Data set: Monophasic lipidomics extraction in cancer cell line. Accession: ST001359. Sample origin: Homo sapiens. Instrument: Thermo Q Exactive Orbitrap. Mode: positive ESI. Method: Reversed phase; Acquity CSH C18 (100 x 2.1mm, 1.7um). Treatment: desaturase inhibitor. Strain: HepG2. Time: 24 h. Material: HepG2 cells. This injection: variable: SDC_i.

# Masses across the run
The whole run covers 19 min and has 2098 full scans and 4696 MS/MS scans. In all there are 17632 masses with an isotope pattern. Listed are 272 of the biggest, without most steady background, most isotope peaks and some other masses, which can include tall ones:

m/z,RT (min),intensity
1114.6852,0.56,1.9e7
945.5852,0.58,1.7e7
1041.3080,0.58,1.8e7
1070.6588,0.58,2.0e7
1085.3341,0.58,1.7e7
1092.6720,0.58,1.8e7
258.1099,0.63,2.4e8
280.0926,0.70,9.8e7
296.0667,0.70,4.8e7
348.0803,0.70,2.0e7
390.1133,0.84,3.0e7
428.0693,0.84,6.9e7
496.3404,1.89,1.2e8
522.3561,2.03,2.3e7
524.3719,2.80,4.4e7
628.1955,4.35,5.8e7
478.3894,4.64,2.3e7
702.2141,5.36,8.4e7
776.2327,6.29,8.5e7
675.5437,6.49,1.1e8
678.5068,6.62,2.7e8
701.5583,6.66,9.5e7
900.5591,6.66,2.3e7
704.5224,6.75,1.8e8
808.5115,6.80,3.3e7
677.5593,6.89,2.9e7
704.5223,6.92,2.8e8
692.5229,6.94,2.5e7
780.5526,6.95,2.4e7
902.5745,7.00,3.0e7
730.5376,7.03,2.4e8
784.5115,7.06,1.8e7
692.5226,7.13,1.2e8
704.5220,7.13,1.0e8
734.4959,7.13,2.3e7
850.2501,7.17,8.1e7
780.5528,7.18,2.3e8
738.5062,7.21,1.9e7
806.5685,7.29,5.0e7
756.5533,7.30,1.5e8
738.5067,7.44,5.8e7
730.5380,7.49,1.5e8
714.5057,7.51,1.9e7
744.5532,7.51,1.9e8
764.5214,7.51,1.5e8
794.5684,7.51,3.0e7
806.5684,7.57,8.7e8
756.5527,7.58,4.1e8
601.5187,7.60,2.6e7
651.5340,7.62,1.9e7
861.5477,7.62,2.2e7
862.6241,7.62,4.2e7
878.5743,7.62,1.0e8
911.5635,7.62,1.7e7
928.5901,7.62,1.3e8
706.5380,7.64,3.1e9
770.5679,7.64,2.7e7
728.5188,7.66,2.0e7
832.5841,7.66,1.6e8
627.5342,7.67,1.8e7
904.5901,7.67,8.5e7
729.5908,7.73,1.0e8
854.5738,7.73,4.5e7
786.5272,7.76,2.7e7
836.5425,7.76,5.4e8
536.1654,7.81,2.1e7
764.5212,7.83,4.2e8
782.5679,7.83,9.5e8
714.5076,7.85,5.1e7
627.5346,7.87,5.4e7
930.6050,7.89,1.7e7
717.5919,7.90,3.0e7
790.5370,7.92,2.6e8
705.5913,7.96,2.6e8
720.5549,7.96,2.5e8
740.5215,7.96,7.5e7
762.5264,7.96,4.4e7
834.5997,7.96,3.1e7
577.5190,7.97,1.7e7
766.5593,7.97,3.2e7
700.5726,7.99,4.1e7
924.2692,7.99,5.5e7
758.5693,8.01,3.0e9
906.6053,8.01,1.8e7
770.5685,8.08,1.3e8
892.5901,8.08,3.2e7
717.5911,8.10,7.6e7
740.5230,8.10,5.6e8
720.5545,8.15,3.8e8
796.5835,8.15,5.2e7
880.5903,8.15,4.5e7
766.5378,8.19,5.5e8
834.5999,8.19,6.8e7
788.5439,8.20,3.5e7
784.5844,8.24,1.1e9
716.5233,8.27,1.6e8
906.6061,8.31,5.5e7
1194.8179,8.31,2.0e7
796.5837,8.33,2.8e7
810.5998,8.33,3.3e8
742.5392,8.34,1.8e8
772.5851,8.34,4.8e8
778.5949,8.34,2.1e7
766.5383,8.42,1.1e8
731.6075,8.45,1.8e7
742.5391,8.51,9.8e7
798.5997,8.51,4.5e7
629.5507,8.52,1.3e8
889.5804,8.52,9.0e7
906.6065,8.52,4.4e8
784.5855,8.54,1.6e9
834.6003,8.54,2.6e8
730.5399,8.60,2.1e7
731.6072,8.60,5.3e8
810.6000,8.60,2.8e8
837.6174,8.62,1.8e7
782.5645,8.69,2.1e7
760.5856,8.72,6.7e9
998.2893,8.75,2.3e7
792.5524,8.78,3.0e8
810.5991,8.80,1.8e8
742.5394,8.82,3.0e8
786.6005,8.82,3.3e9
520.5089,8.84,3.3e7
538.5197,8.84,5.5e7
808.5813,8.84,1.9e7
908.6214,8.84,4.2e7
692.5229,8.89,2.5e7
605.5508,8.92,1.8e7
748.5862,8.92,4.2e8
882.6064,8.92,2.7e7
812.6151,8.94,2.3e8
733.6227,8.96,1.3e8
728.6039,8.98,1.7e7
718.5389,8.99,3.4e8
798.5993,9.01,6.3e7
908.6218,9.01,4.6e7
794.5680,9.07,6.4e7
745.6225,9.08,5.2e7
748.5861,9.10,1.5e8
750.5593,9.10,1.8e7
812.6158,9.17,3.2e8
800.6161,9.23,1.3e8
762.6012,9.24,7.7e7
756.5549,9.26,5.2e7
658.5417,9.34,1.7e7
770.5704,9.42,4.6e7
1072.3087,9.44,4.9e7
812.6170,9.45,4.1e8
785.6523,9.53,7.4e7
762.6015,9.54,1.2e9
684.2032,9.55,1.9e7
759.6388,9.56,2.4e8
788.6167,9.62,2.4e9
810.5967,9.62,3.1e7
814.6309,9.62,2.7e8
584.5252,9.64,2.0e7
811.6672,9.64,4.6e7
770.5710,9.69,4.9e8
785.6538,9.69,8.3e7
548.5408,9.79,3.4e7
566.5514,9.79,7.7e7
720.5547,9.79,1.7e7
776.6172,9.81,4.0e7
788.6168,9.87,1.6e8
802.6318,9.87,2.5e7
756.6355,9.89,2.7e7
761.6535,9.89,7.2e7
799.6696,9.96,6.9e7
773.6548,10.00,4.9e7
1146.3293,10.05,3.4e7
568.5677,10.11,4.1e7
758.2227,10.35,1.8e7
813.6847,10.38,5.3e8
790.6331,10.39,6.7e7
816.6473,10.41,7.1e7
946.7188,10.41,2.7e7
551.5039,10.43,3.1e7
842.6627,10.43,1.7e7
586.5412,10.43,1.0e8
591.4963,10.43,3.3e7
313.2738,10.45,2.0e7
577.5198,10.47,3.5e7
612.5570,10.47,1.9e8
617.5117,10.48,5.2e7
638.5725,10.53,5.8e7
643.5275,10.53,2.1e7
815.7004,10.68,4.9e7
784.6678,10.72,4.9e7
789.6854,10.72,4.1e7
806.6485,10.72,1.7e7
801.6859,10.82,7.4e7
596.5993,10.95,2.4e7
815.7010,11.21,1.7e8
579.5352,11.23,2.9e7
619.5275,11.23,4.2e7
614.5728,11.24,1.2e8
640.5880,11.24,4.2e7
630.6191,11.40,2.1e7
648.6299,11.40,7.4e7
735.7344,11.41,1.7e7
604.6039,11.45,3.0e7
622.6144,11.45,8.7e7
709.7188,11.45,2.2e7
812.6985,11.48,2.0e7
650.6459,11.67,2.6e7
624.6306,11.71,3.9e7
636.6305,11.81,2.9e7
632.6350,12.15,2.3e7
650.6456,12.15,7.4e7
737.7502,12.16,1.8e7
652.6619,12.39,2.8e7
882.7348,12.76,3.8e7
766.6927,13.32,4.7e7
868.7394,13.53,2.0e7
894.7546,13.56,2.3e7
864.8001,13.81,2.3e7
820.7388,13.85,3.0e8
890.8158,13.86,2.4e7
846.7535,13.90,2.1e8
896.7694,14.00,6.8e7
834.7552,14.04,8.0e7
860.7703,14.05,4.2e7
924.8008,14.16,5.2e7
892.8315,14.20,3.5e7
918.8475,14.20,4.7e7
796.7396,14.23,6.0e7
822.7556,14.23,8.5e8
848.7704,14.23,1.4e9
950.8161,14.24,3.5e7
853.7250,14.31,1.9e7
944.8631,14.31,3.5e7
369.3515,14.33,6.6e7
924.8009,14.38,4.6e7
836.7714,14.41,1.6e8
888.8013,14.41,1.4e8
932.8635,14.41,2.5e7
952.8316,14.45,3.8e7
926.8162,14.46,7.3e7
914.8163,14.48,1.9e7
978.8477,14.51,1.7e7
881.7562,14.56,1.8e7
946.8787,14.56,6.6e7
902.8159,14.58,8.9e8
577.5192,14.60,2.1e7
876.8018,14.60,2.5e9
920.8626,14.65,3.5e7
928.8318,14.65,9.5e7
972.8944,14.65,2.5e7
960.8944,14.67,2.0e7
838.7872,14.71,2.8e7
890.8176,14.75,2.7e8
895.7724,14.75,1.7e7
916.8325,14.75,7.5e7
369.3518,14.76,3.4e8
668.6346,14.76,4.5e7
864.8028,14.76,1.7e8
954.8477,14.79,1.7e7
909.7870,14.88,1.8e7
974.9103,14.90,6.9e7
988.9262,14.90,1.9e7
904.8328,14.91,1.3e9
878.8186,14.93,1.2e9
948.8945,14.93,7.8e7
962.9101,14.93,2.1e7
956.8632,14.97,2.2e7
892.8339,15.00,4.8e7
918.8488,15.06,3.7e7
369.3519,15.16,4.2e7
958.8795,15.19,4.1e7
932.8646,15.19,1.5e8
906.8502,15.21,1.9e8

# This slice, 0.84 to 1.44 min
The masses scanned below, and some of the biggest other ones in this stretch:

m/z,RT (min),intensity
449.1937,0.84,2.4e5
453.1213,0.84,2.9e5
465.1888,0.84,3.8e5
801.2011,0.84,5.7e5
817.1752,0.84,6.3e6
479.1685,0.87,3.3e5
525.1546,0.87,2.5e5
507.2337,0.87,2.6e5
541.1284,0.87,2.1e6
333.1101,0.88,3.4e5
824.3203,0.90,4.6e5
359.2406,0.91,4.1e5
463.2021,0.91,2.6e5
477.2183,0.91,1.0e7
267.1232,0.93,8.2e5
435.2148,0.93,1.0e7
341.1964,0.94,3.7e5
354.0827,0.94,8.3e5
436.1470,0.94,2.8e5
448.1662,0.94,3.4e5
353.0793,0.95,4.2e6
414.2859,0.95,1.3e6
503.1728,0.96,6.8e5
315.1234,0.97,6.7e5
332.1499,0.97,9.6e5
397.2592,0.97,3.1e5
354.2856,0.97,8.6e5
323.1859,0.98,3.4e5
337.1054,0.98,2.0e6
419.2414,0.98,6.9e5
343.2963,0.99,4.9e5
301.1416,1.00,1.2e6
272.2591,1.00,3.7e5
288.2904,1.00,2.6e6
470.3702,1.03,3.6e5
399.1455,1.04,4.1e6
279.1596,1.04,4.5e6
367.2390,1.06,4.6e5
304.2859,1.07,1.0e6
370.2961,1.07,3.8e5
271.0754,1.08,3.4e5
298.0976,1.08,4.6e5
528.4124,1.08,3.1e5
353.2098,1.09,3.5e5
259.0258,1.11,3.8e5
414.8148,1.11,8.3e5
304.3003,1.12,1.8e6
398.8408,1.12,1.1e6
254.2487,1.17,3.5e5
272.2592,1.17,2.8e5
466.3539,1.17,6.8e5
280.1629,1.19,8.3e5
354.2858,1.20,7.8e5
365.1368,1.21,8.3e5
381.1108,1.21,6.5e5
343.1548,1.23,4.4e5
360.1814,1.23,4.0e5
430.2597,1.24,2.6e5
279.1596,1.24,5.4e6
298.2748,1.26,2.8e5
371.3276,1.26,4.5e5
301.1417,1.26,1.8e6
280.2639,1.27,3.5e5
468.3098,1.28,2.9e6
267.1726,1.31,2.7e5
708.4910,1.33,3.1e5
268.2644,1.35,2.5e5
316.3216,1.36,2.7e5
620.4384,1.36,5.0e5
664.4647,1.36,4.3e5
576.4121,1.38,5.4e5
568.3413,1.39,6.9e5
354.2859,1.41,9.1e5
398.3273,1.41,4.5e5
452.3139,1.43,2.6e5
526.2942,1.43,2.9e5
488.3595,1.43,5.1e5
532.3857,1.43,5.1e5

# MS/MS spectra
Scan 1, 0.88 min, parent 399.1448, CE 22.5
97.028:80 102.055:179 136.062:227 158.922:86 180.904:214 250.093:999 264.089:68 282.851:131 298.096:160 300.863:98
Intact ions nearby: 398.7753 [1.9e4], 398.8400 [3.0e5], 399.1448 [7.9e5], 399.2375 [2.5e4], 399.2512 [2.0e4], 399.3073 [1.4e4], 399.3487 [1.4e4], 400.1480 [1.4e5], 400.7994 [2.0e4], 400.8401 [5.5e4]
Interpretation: Level 3: C15H23N6O5S | [M]+ | S-adenosyl-L-methionine or isomer | C(C[S+](C)CC1OC(n2cnc3c(N)ncnc32)C(O)C1O)C(N)C(=O)O. Belongs to Nucleosides, nucleotides, and analogues > 5-deoxyribonucleosides.
Fragment ions:
- 97.028 C5H5O2+
- 102.055 C4H8NO2+
- 136.062 C5H6N5+
- 250.093 C10H12N5O3+ (C5H11NO2S lost)
- 298.096 C11H16N5O3S+ (C4H7NO2 lost)

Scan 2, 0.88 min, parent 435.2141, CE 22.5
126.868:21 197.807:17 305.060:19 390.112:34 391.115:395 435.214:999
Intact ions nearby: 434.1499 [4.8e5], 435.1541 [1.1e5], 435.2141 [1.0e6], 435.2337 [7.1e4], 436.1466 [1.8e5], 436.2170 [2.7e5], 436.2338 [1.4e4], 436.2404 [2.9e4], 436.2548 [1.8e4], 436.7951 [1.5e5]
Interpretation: The ion is C22H36KO6+. Another ion of the same compound would help confirm this.

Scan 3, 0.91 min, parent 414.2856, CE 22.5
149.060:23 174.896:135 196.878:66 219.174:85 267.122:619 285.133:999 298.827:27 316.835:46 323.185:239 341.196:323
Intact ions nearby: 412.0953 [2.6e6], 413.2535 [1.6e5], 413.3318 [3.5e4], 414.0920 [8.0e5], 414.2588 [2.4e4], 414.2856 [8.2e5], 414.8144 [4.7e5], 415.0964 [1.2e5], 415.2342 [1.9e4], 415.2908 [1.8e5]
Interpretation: Likely CC(C)(C)c1cc(CCC(=O)OCC(CO)(CO)CO)cc(C(C)(C)C)c1O (C22H36O6, [M+NH4]+). The spectrum may be mixed.
Candidates for C22H36O6 [M+NH4]+, with the chance of each:
- CC(C)(C)c1cc(CCC(=O)OCC(CO)(CO)CO)cc(C(C)(C)C)c1O: 76%
- something else: 24%
Fragment ions:
- 219.174 C15H23O+ (*Cc1cc(C(C)(C)C)c(O)c(C(C)(C)C)c1)
- 285.133 C14H21O6+ (C8H19N lost)
- 341.196 C18H29O6+ (*c1cc(CCC(=O)OCC(CO)(CO)CO)cc(C(C)(C)C)c1O)

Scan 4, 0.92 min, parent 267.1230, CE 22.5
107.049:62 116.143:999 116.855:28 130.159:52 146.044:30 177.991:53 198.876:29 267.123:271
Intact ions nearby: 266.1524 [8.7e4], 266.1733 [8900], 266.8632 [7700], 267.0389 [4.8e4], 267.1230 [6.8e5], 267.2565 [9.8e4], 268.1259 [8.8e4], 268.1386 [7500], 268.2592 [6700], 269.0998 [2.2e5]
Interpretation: Small ions: 116.143 C7H18N+.

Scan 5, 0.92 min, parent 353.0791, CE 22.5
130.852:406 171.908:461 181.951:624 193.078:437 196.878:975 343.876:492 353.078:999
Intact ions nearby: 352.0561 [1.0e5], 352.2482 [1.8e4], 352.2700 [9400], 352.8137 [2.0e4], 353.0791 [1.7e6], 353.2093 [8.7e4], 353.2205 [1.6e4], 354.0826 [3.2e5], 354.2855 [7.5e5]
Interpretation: The ion is C18H18KO5+. Another ion of the same compound would help confirm this. Some main peaks are unassigned, so the spectrum may be mixed.

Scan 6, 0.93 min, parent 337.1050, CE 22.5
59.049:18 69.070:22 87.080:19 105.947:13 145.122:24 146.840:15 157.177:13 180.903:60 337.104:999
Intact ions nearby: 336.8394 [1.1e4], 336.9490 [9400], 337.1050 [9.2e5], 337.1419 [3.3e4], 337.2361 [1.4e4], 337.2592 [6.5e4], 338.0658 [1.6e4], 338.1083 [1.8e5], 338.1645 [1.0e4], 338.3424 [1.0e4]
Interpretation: Elutes with scan 5, and together they fit one molecule, C18H18O5, as [M+K]+ there and [M+Na]+ here. That would make the ion C18H18NaO5+.

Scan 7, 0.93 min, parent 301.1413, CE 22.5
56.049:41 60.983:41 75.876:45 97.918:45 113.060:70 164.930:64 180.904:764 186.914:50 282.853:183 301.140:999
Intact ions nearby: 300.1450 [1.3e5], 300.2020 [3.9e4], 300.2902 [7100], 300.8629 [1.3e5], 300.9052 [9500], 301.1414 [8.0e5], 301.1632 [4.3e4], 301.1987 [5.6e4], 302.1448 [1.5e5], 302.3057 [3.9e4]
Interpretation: The ion is C16H22NaO4+. Another ion of the same compound would help confirm this.

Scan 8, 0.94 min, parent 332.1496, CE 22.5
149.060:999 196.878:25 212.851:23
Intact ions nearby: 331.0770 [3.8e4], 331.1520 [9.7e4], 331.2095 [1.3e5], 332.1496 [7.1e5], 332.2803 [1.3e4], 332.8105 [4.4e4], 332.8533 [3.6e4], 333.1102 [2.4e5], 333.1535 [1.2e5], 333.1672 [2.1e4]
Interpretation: Elutes with scan 5, and the two masses fit one molecule, C18H18O5, as [M+K]+ there and [M+NH4]+ here. The ion is then C18H22NO5+.
Fragment ions:
- 149.060 C9H9O2+ (C9H13NO3 lost)

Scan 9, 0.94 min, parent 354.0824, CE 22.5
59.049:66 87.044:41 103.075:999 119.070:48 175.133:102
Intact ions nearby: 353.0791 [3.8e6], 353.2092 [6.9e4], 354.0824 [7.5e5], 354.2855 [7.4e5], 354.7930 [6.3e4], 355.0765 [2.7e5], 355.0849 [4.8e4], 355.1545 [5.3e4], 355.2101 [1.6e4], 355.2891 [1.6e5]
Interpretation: Small ions: 59.049 C3H7O+. Tentative formulas, best first: C16H20NO4S2+, score 0.23. The spectrum may be mixed.

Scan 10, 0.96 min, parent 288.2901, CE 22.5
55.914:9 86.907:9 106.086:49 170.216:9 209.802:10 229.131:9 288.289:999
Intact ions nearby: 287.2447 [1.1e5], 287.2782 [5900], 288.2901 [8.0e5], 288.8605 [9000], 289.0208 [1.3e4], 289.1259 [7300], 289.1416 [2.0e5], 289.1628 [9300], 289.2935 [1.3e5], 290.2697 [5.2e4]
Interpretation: The ion is C17H38NO2+.
Fragment ions:
- 106.086 C4H12NO2+ (C13H26 lost)
- 288.289 C17H38NO2+ precursor

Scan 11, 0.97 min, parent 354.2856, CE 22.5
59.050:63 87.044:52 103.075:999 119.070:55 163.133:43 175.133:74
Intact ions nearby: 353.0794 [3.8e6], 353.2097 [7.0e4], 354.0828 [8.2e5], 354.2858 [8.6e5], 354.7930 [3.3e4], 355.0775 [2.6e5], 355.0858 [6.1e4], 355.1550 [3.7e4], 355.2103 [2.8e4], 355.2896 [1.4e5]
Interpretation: Likely formula C17H36O6 ([M+NH4]+, ion C17H40NO6+).
Candidates for C17H36O6 [M+NH4]+, with the chance of each:
- CCCCOCCOCCOCOCCOCCOCCCC: 28%
- something else: 72%
Fragment ions:
- 59.050 C3H7O+
- 87.044 C4H7O2+
- 103.075 C5H11O2+
- 119.070 C5H11O3+
- 163.133 C8H19O3+ (C9H21NO3 lost)
- 175.133 C9H19O3+

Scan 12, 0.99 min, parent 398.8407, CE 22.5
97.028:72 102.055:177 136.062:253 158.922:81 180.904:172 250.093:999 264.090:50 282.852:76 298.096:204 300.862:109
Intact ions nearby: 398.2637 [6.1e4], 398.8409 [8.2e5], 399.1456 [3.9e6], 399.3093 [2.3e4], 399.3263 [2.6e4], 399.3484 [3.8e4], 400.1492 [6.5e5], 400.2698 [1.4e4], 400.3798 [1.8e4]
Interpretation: Small ions: 102.055 C4H8NO2+. The spectrum may be mixed.

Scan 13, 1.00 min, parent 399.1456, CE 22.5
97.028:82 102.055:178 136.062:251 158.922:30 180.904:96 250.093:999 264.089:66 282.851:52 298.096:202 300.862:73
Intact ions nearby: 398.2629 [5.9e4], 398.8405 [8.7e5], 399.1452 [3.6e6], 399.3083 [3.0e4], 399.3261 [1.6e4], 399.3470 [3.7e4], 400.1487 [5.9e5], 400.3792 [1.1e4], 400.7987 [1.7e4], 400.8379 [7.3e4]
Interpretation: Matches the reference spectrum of S-adenosyl-L-methionine. Formula C15H23N6O5S, ion [M]+, structure C[S+](CCC(N)C(=O)O)CC1OC(n2cnc3c(N)ncnc32)C(O)C1O.
Fragment ions:
- 97.028 C5H5O2+
- 102.055 C4H8NO2+ (*CCC(N)C(=O)O)
- 136.062 C5H6N5+ protonated adenine
- 250.093 C10H12N5O3+ (*CC1OC(n2cnc3c(N)ncnc32)C(O)C1O)
- 298.096 C11H16N5O3S+ (C4H7NO2 lost)

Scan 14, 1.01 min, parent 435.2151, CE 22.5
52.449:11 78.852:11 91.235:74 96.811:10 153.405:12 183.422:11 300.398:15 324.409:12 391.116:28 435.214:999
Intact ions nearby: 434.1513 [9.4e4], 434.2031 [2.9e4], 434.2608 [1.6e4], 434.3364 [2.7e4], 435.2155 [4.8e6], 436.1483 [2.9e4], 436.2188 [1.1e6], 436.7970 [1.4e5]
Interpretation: Elutes with scan 3, and together they fit one molecule, C22H36O6, as [M+NH4]+ there and [M+K]+ here. The ion is then C22H36KO6+.

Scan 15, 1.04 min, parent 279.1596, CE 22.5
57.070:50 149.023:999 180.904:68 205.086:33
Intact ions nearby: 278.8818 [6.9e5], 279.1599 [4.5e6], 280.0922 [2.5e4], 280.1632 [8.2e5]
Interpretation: Likely formula C16H22O4 ([M+H]+, ion C16H23O4+). Class: Benzene and substituted derivatives.
Candidates for C16H22O4 [M+H]+, with the chance of each:
- Dibutyl phthalate, CCCCOC(=O)c1ccccc1C(=O)OCCCC: 38%
- Butyl isobutyl phthalate, CCCCOC(=O)c1ccccc1C(=O)OCC(C)C: 11%
- Octyl hydrogen phthalate, CCCCCCCCOC(=O)c1ccccc1C(=O)O: 7%
- Diisobutyl phthalate, CC(C)COC(=O)c1ccccc1C(=O)OCC(C)C: 4%
- something else: 40%
Fragment ions:
- 57.070 C4H9+
- 149.023 C8H5O3+ (C8H18O lost)

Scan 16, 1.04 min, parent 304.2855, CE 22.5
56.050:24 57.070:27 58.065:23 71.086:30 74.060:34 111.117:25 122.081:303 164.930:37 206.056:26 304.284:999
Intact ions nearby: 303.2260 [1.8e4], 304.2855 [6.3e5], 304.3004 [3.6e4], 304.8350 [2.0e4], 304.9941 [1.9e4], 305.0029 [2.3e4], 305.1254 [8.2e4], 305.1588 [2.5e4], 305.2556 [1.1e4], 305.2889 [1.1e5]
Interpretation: Likely formula C17H37NO3 ([M+H]+, ion C17H38NO3+).
Candidates for C17H37NO3 [M+H]+, with the chance of each:
- N,N-bis(2-hydroxyethyl)tridecan-1-amine oxide, CCCCCCCCCCCCC[N+]([O-])(CCO)CCO: 51%
- CCCCCCCCCCCC(C)[N+]([O-])(CCO)CCO (in silico): 3%
- something else: 46%
Fragment ions:
- 56.050 C3H6N+
- 57.070 C4H9+
- 58.065 C3H8N+
- 71.086 C5H11+
- 74.060 C3H8NO+
- 111.117 C8H15+
- 122.081 C4H12NO3+ (C13H26 lost)
- 304.284 C17H38NO3+ precursor

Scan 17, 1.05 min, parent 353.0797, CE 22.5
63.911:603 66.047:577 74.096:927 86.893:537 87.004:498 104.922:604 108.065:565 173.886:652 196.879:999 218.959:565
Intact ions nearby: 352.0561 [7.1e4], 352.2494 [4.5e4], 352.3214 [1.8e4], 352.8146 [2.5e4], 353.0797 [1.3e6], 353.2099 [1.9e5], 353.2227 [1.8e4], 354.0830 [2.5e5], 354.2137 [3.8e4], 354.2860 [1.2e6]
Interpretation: Ion formula probably C18H18KO5+. Another ion of the same compound would help confirm this. Some main peaks are unassigned, so the spectrum may be mixed.

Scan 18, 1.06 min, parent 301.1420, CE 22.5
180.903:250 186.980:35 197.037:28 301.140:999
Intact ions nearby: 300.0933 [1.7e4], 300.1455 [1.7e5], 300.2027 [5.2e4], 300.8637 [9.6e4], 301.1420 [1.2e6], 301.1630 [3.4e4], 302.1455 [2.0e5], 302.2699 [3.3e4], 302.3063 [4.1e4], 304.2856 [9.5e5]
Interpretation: The ion is C16H22NaO4+. Another ion of the same compound would help confirm this.

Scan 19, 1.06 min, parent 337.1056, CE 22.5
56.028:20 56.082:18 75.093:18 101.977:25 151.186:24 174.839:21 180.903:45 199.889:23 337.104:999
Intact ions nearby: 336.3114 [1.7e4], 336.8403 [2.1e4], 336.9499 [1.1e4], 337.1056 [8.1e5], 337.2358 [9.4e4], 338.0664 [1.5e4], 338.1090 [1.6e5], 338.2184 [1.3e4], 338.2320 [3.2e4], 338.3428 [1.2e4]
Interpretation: Elutes with scan 5, and together they fit one molecule, C18H18O5, as [M+K]+ there and [M+Na]+ here. So this ion is probably C18H18NaO5+.

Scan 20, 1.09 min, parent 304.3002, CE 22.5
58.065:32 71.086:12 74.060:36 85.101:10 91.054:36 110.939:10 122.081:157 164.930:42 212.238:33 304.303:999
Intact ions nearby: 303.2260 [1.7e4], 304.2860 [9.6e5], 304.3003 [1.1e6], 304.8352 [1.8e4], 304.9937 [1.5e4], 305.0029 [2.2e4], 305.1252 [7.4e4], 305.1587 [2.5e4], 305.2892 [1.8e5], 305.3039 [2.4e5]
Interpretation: Small ions: 91.054 C7H7+, 85.101 C6H13+, 74.060 C3H8NO+, 71.086 C5H11+, 58.065 C3H8N+. Commonly read as 91.054 (benzyl or tropylium), though other structures fit.

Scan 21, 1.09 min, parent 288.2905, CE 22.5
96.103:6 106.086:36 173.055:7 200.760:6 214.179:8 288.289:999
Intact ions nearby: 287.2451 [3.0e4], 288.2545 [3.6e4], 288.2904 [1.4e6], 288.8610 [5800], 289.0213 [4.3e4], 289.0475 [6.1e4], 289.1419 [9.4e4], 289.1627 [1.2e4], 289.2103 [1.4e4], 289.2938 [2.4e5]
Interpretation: The ion is C17H38NO2+.
Fragment ions:
- 106.086 C4H12NO2+ (C13H26 lost)
- 288.289 C17H38NO2+ precursor

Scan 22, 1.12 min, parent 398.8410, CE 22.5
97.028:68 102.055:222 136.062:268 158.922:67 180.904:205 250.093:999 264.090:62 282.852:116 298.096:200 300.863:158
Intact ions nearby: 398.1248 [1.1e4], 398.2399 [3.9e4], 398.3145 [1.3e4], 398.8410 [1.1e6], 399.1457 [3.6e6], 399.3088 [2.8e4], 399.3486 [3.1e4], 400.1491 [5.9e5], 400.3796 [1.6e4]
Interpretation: Small ions: 102.055 C4H8NO2+. The spectrum may be mixed.

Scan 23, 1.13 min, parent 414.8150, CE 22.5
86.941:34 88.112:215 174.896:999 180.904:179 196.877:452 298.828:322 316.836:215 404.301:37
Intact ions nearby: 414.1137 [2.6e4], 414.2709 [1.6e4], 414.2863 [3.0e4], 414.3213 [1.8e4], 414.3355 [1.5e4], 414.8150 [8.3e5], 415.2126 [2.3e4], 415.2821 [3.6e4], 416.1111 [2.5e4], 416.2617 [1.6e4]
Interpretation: Likely inorganic or metal-containing ion.

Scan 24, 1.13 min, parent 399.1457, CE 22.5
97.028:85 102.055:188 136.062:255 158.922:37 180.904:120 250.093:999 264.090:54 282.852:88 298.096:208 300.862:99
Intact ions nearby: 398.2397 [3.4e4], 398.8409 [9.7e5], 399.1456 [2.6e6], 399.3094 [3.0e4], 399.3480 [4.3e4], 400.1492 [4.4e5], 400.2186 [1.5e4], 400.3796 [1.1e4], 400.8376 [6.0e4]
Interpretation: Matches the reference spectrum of S-adenosyl-L-methionine. Formula C15H23N6O5S, ion [M]+, structure C[S+](CCC(N)C(=O)O)CC1OC(n2cnc3c(N)ncnc32)C(O)C1O. A positional isomer or stereoisomer could give the same spectrum.
Fragment ions:
- 97.028 C5H5O2+
- 102.055 C4H8NO2+ (*CCC(N)C(=O)O)
- 136.062 C5H6N5+ protonated adenine
- 250.093 C10H12N5O3+ (*CC1OC(n2cnc3c(N)ncnc32)C(O)C1O)
- 298.096 C11H16N5O3S+ (C4H7NO2 lost)

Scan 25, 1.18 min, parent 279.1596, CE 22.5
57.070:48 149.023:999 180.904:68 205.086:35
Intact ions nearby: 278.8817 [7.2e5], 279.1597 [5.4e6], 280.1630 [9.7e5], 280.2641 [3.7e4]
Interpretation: Likely formula C16H22O4 ([M+H]+, ion C16H23O4+). Class: Benzene and substituted derivatives.
Candidates for C16H22O4 [M+H]+, with the chance of each:
- Dibutyl phthalate, CCCCOC(=O)c1ccccc1C(=O)OCCCC: 38%
- Butyl isobutyl phthalate, CCCCOC(=O)c1ccccc1C(=O)OCC(C)C: 12%
- Octyl hydrogen phthalate, CCCCCCCCOC(=O)c1ccccc1C(=O)O: 8%
- Diisobutyl phthalate, CC(C)COC(=O)c1ccccc1C(=O)OCC(C)C: 4%
- something else: 38%
Fragment ions:
- 57.070 C4H9+
- 149.023 C8H5O3+ (C8H18O lost)

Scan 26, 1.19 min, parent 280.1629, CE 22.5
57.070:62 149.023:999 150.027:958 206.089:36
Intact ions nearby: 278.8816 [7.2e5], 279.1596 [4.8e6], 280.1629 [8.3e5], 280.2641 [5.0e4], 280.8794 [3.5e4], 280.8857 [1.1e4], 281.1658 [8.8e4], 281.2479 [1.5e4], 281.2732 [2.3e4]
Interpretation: Likely formula C16H22O4 ([M+H]+, ion C16H23O4+). What was isolated is the M+1 isotope of that ion.

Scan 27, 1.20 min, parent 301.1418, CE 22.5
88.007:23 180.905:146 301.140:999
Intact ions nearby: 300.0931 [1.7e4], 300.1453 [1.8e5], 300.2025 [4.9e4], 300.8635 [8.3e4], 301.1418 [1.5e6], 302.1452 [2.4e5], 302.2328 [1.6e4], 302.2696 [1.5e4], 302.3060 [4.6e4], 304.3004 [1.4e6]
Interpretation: The ion is C16H22NaO4+. Another ion of the same compound would help confirm this.

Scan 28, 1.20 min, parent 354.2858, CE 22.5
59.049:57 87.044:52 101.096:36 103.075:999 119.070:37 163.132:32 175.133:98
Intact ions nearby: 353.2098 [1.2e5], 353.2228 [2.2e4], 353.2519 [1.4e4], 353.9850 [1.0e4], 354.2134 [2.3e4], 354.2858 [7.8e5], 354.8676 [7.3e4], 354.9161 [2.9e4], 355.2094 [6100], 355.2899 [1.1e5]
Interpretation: Likely formula C17H36O6 ([M+NH4]+, ion C17H40NO6+). Class: Organooxygen compounds.
Candidates for C17H36O6 [M+NH4]+, with the chance of each:
- CCCCOCCOCCOCOCCOCCOCCCC: 28%
- something else: 72%
Fragment ions:
- 59.049 C3H7O+
- 87.044 C4H7O2+
- 103.075 C5H11O2+
- 175.133 C9H19O3+

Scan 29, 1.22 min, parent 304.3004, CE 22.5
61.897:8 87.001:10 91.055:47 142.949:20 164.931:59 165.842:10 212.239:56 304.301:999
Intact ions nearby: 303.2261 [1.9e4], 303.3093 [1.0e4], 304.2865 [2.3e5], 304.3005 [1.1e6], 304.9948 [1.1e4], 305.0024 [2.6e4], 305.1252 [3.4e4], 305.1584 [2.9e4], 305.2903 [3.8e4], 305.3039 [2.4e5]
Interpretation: Ion formula probably C21H38N+.

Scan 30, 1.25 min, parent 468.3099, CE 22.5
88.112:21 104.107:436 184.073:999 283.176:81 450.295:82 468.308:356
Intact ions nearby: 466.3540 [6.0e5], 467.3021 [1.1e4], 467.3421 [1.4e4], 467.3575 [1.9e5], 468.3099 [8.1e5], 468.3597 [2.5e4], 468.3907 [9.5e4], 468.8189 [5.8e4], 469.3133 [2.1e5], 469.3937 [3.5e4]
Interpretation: [M+H]+ of LPC 14:0, C22H46NO7P (rule-based lipid annotation). Branching and the place of the chain on the backbone are not determined.
Fragment ions:
- 104.107 C5H14NO+
- 184.073 C5H15NO4P+
- 468.308 C22H47NO7P+ precursor

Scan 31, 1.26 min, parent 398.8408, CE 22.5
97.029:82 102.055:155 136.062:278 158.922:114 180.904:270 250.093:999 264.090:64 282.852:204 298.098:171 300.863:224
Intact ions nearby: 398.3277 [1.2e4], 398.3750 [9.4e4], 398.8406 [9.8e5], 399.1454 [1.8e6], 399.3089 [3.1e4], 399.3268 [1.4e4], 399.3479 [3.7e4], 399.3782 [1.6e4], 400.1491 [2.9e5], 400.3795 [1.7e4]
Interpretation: Small ions: 102.055 C4H8NO2+. The spectrum may be mixed.

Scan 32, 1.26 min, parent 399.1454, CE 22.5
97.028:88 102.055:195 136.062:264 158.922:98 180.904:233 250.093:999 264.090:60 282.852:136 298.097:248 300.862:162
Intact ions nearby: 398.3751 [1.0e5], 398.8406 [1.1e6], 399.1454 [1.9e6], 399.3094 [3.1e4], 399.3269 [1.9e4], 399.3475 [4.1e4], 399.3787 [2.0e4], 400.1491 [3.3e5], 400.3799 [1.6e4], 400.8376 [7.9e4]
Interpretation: Level 3: C15H23N6O5S | [M]+ | S-adenosyl-L-methionine or isomer | c1(N)ncnc2c1ncn2C1OC(C[S+](C)CCC(N)C(=O)O)C(O)C1O. Compound class: 5-deoxyribonucleosides.
Fragment ions:
- 97.028 C5H5O2+
- 102.055 C4H8NO2+
- 136.062 C5H6N5+
- 250.093 C10H12N5O3+ (C5H11NO2S lost)
- 298.097 C11H16N5O3S+ (C4H7NO2 lost)

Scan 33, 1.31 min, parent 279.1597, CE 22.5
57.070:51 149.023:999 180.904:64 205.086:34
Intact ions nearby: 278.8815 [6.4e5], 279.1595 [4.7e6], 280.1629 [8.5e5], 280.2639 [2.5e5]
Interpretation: Likely formula C16H22O4 ([M+H]+, ion C16H23O4+).
Candidates for C16H22O4 [M+H]+, with the chance of each:
- Dibutyl phthalate, CCCCOC(=O)c1ccccc1C(=O)OCCCC: 38%
- Butyl isobutyl phthalate, CCCCOC(=O)c1ccccc1C(=O)OCC(C)C: 11%
- Octyl hydrogen phthalate, CCCCCCCCOC(=O)c1ccccc1C(=O)O: 7%
- Diisobutyl phthalate, CC(C)COC(=O)c1ccccc1C(=O)OCC(C)C: 4%
- something else: 40%
Fragment ions:
- 57.070 C4H9+
- 149.023 C8H5O3+ (C8H18O lost)

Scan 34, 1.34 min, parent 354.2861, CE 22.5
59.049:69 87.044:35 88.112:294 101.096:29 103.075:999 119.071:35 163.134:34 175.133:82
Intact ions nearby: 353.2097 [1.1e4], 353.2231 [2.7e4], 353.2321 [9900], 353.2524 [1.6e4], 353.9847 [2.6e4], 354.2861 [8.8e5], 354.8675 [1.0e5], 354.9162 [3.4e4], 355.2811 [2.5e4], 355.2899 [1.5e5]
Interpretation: The ion is C17H40NO6+.
Fragment ions:
- 59.049 C3H7O+
- 103.075 C5H11O2+
- 175.133 C9H19O3+

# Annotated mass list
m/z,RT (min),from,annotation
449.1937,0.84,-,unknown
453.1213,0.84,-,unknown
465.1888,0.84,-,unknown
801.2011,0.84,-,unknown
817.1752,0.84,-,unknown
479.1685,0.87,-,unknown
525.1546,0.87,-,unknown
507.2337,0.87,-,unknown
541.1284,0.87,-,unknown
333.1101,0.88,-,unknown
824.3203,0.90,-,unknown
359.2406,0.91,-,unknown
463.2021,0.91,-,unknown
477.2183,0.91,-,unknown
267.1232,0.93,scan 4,unknown
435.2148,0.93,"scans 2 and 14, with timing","probably [M+K]+ of the molecule that gives 414.2859 (C22H36O6), usually a lab contaminant"
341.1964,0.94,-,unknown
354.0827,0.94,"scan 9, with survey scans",probably an isotope peak of 353.0793
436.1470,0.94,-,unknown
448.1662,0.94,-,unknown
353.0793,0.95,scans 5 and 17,"probably C18H18KO5+ (the spectrum may be mixed), which with 315.1234, 337.1054 and 332.1499 fits [M+K]+ of C18H18O5"
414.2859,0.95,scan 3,"likely CC(C)(C)c1cc(CCC(=O)OCC(CO)(CO)CO)cc(C(C)(C)C)c1O, C22H36O6 [M+NH4]+ (the spectrum may be mixed), usually a lab contaminant"
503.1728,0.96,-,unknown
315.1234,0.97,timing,probably [M+H]+ of the molecule that gives 353.0793 (C18H18O5)
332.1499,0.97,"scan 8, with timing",probably [M+NH4]+ of the molecule that gives 353.0793 (C18H18O5)
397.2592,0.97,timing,"probably [M+H]+ of the molecule that gives 414.2859 (C22H36O6), usually a lab contaminant"
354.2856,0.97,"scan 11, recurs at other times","probably C17H36O6 [M+NH4]+ (perhaps background, or a peak's tail)"
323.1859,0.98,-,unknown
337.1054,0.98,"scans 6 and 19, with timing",probably [M+Na]+ of the molecule that gives 353.0793 (C18H18O5)
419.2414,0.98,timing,"probably [M+Na]+ of the molecule that gives 414.2859 (C22H36O6), usually a lab contaminant"
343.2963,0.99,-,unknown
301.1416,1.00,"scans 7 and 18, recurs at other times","probably C16H22NaO4+ (perhaps background, or a peak's tail)"
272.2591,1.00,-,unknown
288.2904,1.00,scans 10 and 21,C17H38NO2+
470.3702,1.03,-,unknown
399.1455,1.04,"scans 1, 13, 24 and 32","putatively S-adenosyl-L-methionine, C15H23N6O5S [M]+"
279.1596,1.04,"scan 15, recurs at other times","probably C16H22O4 [M+H]+ (perhaps background, or a peak's tail)"
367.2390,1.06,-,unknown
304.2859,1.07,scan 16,probably C17H37NO3 [M+H]+
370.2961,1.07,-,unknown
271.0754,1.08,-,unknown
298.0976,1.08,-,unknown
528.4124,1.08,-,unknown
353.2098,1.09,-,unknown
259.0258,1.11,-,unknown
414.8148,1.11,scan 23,probably an inorganic or metal-containing ion
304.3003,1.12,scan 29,tentatively C21H38N+
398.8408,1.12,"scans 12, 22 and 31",unknown
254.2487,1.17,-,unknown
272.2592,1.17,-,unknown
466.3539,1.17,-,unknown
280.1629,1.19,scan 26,perhaps an isotope peak of C16H23O4+
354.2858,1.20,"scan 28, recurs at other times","probably C17H36O6 [M+NH4]+ (perhaps background, or a peak's tail)"
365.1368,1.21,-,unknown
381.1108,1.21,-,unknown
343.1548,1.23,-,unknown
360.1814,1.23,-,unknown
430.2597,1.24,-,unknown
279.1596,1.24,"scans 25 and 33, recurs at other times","probably C16H22O4 [M+H]+ (perhaps background, or a peak's tail)"
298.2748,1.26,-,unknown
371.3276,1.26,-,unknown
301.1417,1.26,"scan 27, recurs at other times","probably C16H22NaO4+ (perhaps background, or a peak's tail)"
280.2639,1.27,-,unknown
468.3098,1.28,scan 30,"LPC 14:0, C22H46NO7P [M+H]+"
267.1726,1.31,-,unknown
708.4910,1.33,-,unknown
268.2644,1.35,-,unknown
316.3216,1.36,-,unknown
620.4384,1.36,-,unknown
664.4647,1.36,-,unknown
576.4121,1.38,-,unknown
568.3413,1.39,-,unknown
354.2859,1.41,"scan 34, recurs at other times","C17H40NO6+ (perhaps background, or a peak's tail)"
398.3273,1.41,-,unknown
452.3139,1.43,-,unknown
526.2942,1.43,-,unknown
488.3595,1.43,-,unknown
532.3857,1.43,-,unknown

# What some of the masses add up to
- At 0.95 min, 4 masses probably come from one molecule, likely CC(C)(C)c1cc(CCC(=O)OCC(CO)(CO)CO)cc(C(C)(C)C)c1O (C22H36O6), usually a lab contaminant: 414.2859 [M+NH4]+, 397.2592 [M+H]+, 419.2414 [M+Na]+ and 435.2148 [M+K]+.
- At 0.95 min, 4 masses probably come from one molecule, C18H18O5: 353.0793 [M+K]+, 315.1234 [M+H]+, 337.1054 [M+Na]+ and 332.1499 [M+NH4]+.